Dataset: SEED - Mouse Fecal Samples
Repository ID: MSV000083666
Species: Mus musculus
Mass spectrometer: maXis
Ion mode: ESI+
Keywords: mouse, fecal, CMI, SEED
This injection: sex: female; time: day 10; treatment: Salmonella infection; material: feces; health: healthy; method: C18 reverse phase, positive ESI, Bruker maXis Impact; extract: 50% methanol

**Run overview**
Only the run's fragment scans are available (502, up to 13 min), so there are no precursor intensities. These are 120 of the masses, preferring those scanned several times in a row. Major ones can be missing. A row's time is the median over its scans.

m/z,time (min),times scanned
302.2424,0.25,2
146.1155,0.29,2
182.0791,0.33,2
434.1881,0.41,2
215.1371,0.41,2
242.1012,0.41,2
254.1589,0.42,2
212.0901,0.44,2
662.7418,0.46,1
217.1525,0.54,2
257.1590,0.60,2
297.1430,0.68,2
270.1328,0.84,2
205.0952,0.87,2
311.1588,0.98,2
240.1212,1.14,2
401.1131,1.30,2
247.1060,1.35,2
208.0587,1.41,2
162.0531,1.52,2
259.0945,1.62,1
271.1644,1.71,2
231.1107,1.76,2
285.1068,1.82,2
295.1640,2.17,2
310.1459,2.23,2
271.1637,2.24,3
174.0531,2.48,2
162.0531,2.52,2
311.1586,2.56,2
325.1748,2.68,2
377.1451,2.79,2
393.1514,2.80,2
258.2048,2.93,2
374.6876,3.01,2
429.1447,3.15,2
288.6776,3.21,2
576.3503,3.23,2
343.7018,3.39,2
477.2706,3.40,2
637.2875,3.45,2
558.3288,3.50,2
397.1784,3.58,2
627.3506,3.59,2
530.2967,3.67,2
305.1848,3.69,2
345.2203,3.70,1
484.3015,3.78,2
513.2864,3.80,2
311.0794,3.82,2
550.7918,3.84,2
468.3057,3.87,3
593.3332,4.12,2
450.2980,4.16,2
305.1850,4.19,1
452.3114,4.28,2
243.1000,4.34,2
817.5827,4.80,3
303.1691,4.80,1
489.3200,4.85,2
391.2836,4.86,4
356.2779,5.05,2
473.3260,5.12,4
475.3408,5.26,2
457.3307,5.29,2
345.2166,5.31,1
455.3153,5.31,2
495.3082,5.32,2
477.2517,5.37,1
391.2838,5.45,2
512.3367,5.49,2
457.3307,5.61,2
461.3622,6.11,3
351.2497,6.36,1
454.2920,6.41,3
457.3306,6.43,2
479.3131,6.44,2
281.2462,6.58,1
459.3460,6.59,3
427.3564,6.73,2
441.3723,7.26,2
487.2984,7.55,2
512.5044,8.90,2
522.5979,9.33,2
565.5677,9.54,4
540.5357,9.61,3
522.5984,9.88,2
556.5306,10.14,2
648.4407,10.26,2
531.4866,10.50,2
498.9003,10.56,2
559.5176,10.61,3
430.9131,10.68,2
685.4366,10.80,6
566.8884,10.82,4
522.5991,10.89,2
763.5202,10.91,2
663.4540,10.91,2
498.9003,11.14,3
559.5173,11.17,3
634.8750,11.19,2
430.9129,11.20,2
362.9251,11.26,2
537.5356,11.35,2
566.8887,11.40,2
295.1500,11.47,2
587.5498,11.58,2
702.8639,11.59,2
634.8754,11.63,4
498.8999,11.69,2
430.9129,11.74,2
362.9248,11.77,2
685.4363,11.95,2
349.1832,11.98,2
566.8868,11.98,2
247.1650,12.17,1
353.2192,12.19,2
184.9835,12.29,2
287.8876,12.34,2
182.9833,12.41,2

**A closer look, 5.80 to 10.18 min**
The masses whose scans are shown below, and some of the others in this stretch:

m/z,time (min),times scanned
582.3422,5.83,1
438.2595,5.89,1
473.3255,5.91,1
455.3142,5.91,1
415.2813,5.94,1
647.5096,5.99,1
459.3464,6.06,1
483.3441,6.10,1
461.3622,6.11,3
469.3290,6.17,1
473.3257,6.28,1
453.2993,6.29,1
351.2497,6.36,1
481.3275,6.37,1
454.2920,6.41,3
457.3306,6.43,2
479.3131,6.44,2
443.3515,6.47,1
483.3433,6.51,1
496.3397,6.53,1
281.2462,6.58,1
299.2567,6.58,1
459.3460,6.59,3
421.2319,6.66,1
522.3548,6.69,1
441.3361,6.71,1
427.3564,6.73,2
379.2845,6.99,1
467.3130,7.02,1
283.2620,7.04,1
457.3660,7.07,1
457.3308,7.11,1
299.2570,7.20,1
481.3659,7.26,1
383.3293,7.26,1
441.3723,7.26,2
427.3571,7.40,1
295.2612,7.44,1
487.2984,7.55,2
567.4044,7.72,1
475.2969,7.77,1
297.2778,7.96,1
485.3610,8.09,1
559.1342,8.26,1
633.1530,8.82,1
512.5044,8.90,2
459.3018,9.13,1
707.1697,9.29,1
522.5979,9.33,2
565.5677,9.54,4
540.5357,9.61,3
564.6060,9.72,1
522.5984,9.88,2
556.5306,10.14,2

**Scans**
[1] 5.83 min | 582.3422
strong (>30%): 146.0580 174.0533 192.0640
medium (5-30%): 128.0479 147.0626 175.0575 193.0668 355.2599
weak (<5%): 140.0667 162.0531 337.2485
C34H48NO7+; most likely C34H47NO7 as [M+H]+. No structure assigned. Class: Steroids and steroid derivatives. This scan alone may not settle the call.
Assigned peaks: 128.0479 C9H6N+; 146.0580 C9H8NO+; 174.0533 C10H8NO2+; 192.0640 C10H10NO3+; 355.2599 C24H35O2+
Candidates for C34H47NO7 [M+H]+, with the chance of each: 0.15 CC(CCC(=O)O)C1CCC2C3C(O)CC4CC(OC(=O)CC5C(=O)Nc6ccccc65)CCC4(C)C3CC(O)C12C (in silico); 0.85 not listed

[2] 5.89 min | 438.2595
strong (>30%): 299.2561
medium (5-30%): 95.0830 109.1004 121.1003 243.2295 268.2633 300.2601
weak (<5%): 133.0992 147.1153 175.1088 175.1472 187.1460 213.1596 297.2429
Small ions: 121.1003 C9H13+, 109.1004 C8H13+.

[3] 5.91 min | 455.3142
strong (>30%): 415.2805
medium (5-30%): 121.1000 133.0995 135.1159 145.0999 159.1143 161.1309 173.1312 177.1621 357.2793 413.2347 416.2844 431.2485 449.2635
Composition C29H43O4+; not identified further. This scan alone may not settle the call.
Assigned peaks: 121.1000 C9H13+; 133.0995 C10H13+; 135.1159 C10H15+; 145.0999 C11H13+; 159.1143 C12H15+; 161.1309 C12H17+; 173.1312 C13H17+; 177.1621 C13H21+; 415.2805 C26H39O4+ loss of C3H4

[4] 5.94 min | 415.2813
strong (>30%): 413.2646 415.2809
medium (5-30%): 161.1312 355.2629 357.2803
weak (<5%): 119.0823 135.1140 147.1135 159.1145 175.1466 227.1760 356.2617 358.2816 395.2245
Composition C24H40NaO4+; not identified further.

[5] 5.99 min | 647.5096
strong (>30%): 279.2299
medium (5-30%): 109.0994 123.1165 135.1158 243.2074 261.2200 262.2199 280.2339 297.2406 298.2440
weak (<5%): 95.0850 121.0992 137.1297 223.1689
Tentative composition C36H71O9+.
Assigned peaks: 95.0850 C7H11+; 109.0994 C8H13+; 121.0992 C9H13+; 123.1165 C9H15+; 135.1158 C10H15+; 223.1689 C14H23O2+; 243.2074 C18H27+; 261.2200 C18H29O+; 279.2299 C18H31O2+; 297.2406 C18H33O3+

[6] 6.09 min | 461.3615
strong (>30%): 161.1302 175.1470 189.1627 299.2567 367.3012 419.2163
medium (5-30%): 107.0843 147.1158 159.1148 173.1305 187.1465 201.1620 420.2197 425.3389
Tentative composition C29H49O4+.
Assigned peaks: 107.0843 C8H11+; 147.1158 C11H15+; 159.1148 C12H15+; 161.1302 C12H17+; 173.1305 C13H17+; 175.1470 C13H19+; 187.1465 C14H19+; 189.1627 C14H21+; 201.1620 C15H21+; 299.2567 C18H35O3+; 425.3389 C29H45O2+ loss of 2 H2O

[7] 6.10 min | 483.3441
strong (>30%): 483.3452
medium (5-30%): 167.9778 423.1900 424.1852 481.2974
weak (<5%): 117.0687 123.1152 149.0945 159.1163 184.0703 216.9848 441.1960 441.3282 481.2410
Small ions: 159.1163 C12H15+, 117.0687 C9H9+.

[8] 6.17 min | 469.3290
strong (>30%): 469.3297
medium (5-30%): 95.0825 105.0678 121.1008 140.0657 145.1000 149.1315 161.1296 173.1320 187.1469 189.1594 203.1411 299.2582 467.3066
Tentative composition C30H45O4+.
Assigned peaks: 105.0678 C8H9+; 121.1008 C9H13+; 145.1000 C11H13+; 149.1315 C11H17+; 161.1296 C12H17+; 173.1320 C13H17+; 187.1469 C14H19+; 203.1411 C14H19O+; 469.3297 C30H45O4+ precursor

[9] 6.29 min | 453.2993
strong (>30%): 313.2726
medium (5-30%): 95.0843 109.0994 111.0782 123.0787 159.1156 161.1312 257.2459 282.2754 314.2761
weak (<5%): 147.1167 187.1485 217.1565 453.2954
Small ions: 161.1312 C12H17+, 159.1156 C12H15+, 95.0843 C7H11+.

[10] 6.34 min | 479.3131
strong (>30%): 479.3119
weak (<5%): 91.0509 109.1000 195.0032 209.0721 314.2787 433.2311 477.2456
Composition C29H44NaO4+; not identified further. Another ion of the same compound would help confirm this.
Assigned peaks: 109.1000 C8H13+; 479.3119 C29H44NaO4+ precursor

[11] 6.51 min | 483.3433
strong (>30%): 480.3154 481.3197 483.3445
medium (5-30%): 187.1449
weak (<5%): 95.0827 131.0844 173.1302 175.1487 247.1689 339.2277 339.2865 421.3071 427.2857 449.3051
Tentative composition C29H48NaO4+. Another ion of the same compound would help confirm this. Some main peaks are unassigned, so the spectrum may be mixed.

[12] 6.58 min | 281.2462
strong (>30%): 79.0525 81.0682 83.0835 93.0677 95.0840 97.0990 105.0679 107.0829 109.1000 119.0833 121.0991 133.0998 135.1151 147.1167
Tentatively the lipid FA 18:1;O (C18H34O3, [M+H-H2O]+).
Assigned peaks: 79.0525 C6H7+; 81.0682 C6H9+; 83.0835 C6H11+; 93.0677 C7H9+; 95.0840 C7H11+; 97.0990 C7H13+; 105.0679 C8H9+; 109.1000 C8H13+; 119.0833 C9H11+; 121.0991 C9H13+; 133.0998 C10H13+; 135.1151 C10H15+

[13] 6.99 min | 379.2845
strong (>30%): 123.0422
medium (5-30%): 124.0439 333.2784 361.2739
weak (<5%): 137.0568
C23H39O4+; most likely C23H38O4 as [M+H]+. No structure assigned.
Assigned peaks: 123.0422 C7H7O2+
Candidates for C23H38O4 [M+H]+, with the chance of each: 0.13 17-(3,5-dihydroxyphenyl)heptadecanoic acid, O=C(O)CCCCCCCCCCCCCCCCc1cc(O)cc(O)c1 (in silico); 0.03 CC(CCCCCCCCCCCCCCc1cc(O)cc(O)c1)C(=O)O (in silico); 0.84 not listed

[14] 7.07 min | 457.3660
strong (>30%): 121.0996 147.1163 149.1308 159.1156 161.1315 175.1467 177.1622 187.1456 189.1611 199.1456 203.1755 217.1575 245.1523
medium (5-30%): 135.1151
C30H49O3+; most likely C30H48O3 as [M+H]+. No structure assigned. Class: Prenol lipids.
Assigned peaks: 121.0996 C9H13+; 135.1151 C10H15+; 147.1163 C11H15+; 149.1308 C11H17+; 159.1156 C12H15+; 161.1315 C12H17+; 175.1467 C13H19+; 177.1622 C13H21+; 187.1456 C14H19+; 189.1611 C14H21+; 199.1456 C15H19+; 217.1575 C15H21O+; 245.1523 C16H21O2+

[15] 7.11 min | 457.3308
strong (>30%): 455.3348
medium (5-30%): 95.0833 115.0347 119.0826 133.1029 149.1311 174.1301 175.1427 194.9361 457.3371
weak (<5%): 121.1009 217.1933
Composition C29H45O4+; not identified further. This scan alone may not settle the call. Some main peaks are unassigned, so the spectrum may be mixed.

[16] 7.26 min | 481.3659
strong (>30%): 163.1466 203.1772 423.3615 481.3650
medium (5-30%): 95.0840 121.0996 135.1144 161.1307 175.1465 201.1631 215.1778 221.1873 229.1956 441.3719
Small ions: 163.1466 C12H19+, 161.1307 C12H17+.

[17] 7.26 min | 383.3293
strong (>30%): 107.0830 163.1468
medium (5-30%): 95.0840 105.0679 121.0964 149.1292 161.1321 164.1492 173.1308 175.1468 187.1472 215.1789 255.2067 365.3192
C27H43O+; most likely C27H42O as [M+H]+. No structure assigned.
Assigned peaks: 95.0840 C7H11+; 105.0679 C8H9+; 161.1321 C12H17+; 163.1468 C12H19+; 173.1308 C13H17+; 175.1468 C13H19+; 187.1472 C14H19+; 215.1789 C16H23+; 255.2067 C19H27+; 365.3192 C27H41+ loss of H2O

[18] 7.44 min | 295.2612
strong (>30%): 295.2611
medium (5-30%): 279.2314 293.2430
Tentative composition C19H35O2+. This scan alone may not settle the call.

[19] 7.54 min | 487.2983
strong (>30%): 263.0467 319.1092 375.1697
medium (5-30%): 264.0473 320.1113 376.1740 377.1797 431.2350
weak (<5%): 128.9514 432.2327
Tentatively CC(C)(C)c1cc2c(c(C(C)(C)C)c1)OP(=O)(O)Oc1c(cc(C(C)(C)C)cc1C(C)(C)C)C2 (C29H43O4P, [M+H]+).

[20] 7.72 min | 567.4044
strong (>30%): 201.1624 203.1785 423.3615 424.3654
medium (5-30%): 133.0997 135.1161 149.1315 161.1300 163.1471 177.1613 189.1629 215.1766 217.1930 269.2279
Tentative composition C36H55O5+.
Assigned peaks: 133.0997 C10H13+; 135.1161 C10H15+; 149.1315 C11H17+; 161.1300 C12H17+; 163.1471 C12H19+; 177.1613 C13H21+; 189.1629 C14H21+; 201.1624 C15H21+; 203.1785 C15H23+; 215.1766 C16H23+; 217.1930 C16H25+
Candidates for C36H56O6 [M+H-H2O]+, with the chance of each: 0.14 CC1=C(O)C(=O)CC(OC2CC(C)(C)CC3C4=CCC5C6(C)CCC(O)C(C)(CO)C6CCC5(C)C4(C)CCC23C)O1; 0.86 not listed

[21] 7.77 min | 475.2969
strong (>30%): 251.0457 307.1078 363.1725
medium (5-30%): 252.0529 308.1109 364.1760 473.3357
C28H44O4P+; most likely C28H43O4P as [M+H]+. No structure assigned.

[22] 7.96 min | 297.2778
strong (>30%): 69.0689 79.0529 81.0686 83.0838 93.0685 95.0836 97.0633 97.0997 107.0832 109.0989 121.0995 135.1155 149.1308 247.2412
C19H37O2+; most likely C19H36O2 as [M+H]+. No structure assigned.
Assigned peaks: 69.0689 C5H9+; 79.0529 C6H7+; 81.0686 C6H9+; 83.0838 C6H11+; 93.0685 C7H9+; 95.0836 C7H11+; 97.0633 C6H9O+; 97.0997 C7H13+; 107.0832 C8H11+; 109.0989 C8H13+; 121.0995 C9H13+; 135.1155 C10H15+; 149.1308 C11H17+; 247.2412 C18H31+

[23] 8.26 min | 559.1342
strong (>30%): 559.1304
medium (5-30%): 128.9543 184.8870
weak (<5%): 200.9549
Reads as siloxane background ion. This scan alone may not settle the call.

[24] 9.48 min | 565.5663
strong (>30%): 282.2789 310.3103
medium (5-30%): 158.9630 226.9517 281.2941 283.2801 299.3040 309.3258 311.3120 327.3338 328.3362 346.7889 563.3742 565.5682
Tentative composition C36H73N2O2+. This spectrum alone may not be enough to confirm it.

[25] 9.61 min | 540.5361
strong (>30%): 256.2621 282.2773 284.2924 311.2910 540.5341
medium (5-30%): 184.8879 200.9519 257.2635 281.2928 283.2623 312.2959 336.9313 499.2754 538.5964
Composition C34H70NO3+; not identified further. This scan alone may not settle the call.
Assigned peaks: 256.2621 C16H34NO+; 282.2773 C18H36NO+; 283.2623 C18H35O2+; 284.2924 C18H38NO+; 311.2910 C20H39O2+; 540.5341 C34H70NO3+ precursor

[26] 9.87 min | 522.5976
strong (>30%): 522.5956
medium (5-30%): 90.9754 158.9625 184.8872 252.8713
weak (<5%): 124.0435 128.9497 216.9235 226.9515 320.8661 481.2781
Reads as inorganic or metal-containing ion.

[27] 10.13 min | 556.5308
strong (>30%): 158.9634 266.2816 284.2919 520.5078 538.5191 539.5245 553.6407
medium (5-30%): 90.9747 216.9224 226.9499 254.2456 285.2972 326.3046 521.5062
Composition C34H70NO4+; not identified further. This scan alone may not settle the call.

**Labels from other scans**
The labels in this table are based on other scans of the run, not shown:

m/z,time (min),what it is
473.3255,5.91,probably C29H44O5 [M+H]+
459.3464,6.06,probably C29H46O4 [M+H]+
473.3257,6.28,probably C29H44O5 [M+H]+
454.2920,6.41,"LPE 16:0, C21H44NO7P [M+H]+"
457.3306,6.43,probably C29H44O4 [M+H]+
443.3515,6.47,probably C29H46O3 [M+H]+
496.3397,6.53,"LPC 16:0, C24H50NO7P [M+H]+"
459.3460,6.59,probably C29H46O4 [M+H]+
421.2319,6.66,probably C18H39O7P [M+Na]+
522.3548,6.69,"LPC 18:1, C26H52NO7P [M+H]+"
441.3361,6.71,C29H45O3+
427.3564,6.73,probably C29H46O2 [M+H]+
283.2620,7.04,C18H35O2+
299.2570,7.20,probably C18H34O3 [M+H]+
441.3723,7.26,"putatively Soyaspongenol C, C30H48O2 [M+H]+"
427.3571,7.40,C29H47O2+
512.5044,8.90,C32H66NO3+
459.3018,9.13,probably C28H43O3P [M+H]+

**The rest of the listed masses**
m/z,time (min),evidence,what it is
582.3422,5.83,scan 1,probably C34H47NO7 [M+H]+
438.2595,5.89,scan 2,unknown
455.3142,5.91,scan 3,probably C29H43O4+
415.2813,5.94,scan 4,probably C24H40NaO4+
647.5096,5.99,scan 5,tentatively C36H71O9+
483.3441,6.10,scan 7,unknown
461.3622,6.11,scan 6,tentatively C29H49O4+
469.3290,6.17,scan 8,tentatively C30H45O4+
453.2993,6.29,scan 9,unknown
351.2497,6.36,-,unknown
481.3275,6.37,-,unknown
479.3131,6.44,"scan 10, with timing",probably [M+Na]+ of the molecule that gives 457.3306 (C29H44O4)
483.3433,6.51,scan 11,tentatively C29H48NaO4+ (the spectrum may be mixed)
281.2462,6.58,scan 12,"tentatively FA 18:1;O, C18H34O3 [M+H-H2O]+"
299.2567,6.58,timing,probably [M+H]+ of the molecule that gives 281.2462 (tentatively FA 18:1;O)
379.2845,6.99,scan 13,probably C23H38O4 [M+H]+
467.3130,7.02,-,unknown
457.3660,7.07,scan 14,probably C30H48O3 [M+H]+
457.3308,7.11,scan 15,probably C29H45O4+ (the spectrum may be mixed)
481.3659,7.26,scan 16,unknown
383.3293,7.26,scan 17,probably C27H42O [M+H]+
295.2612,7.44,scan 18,tentatively C19H35O2+
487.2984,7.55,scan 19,"tentatively CC(C)(C)c1cc2c(c(C(C)(C)C)c1)OP(=O)(O)Oc1c(cc(C(C)(C)C)cc1C(C)(C)C)C2, C29H43O4P [M+H]+, usually a lab contaminant"
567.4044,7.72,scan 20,tentatively C36H55O5+
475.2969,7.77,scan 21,probably C28H43O4P [M+H]+
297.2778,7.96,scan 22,probably C19H36O2 [M+H]+
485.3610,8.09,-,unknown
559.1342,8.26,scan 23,probably a siloxane background ion
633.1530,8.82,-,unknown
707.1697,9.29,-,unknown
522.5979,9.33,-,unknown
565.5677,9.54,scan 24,tentatively C36H73N2O2+
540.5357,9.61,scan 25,probably C34H70NO3+
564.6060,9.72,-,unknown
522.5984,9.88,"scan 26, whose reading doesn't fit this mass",unknown
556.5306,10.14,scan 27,probably C34H70NO4+

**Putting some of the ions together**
- At 6.43 min, 2 masses probably come from one molecule, C29H44O4: 457.3306 [M+H]+ and 479.3131 [M+Na]+.
- At 6.58 min, 2 masses probably come from one molecule, tentatively FA 18:1;O (C18H34O3): 281.2462 [M+H-H2O]+ and 299.2567 [M+H]+.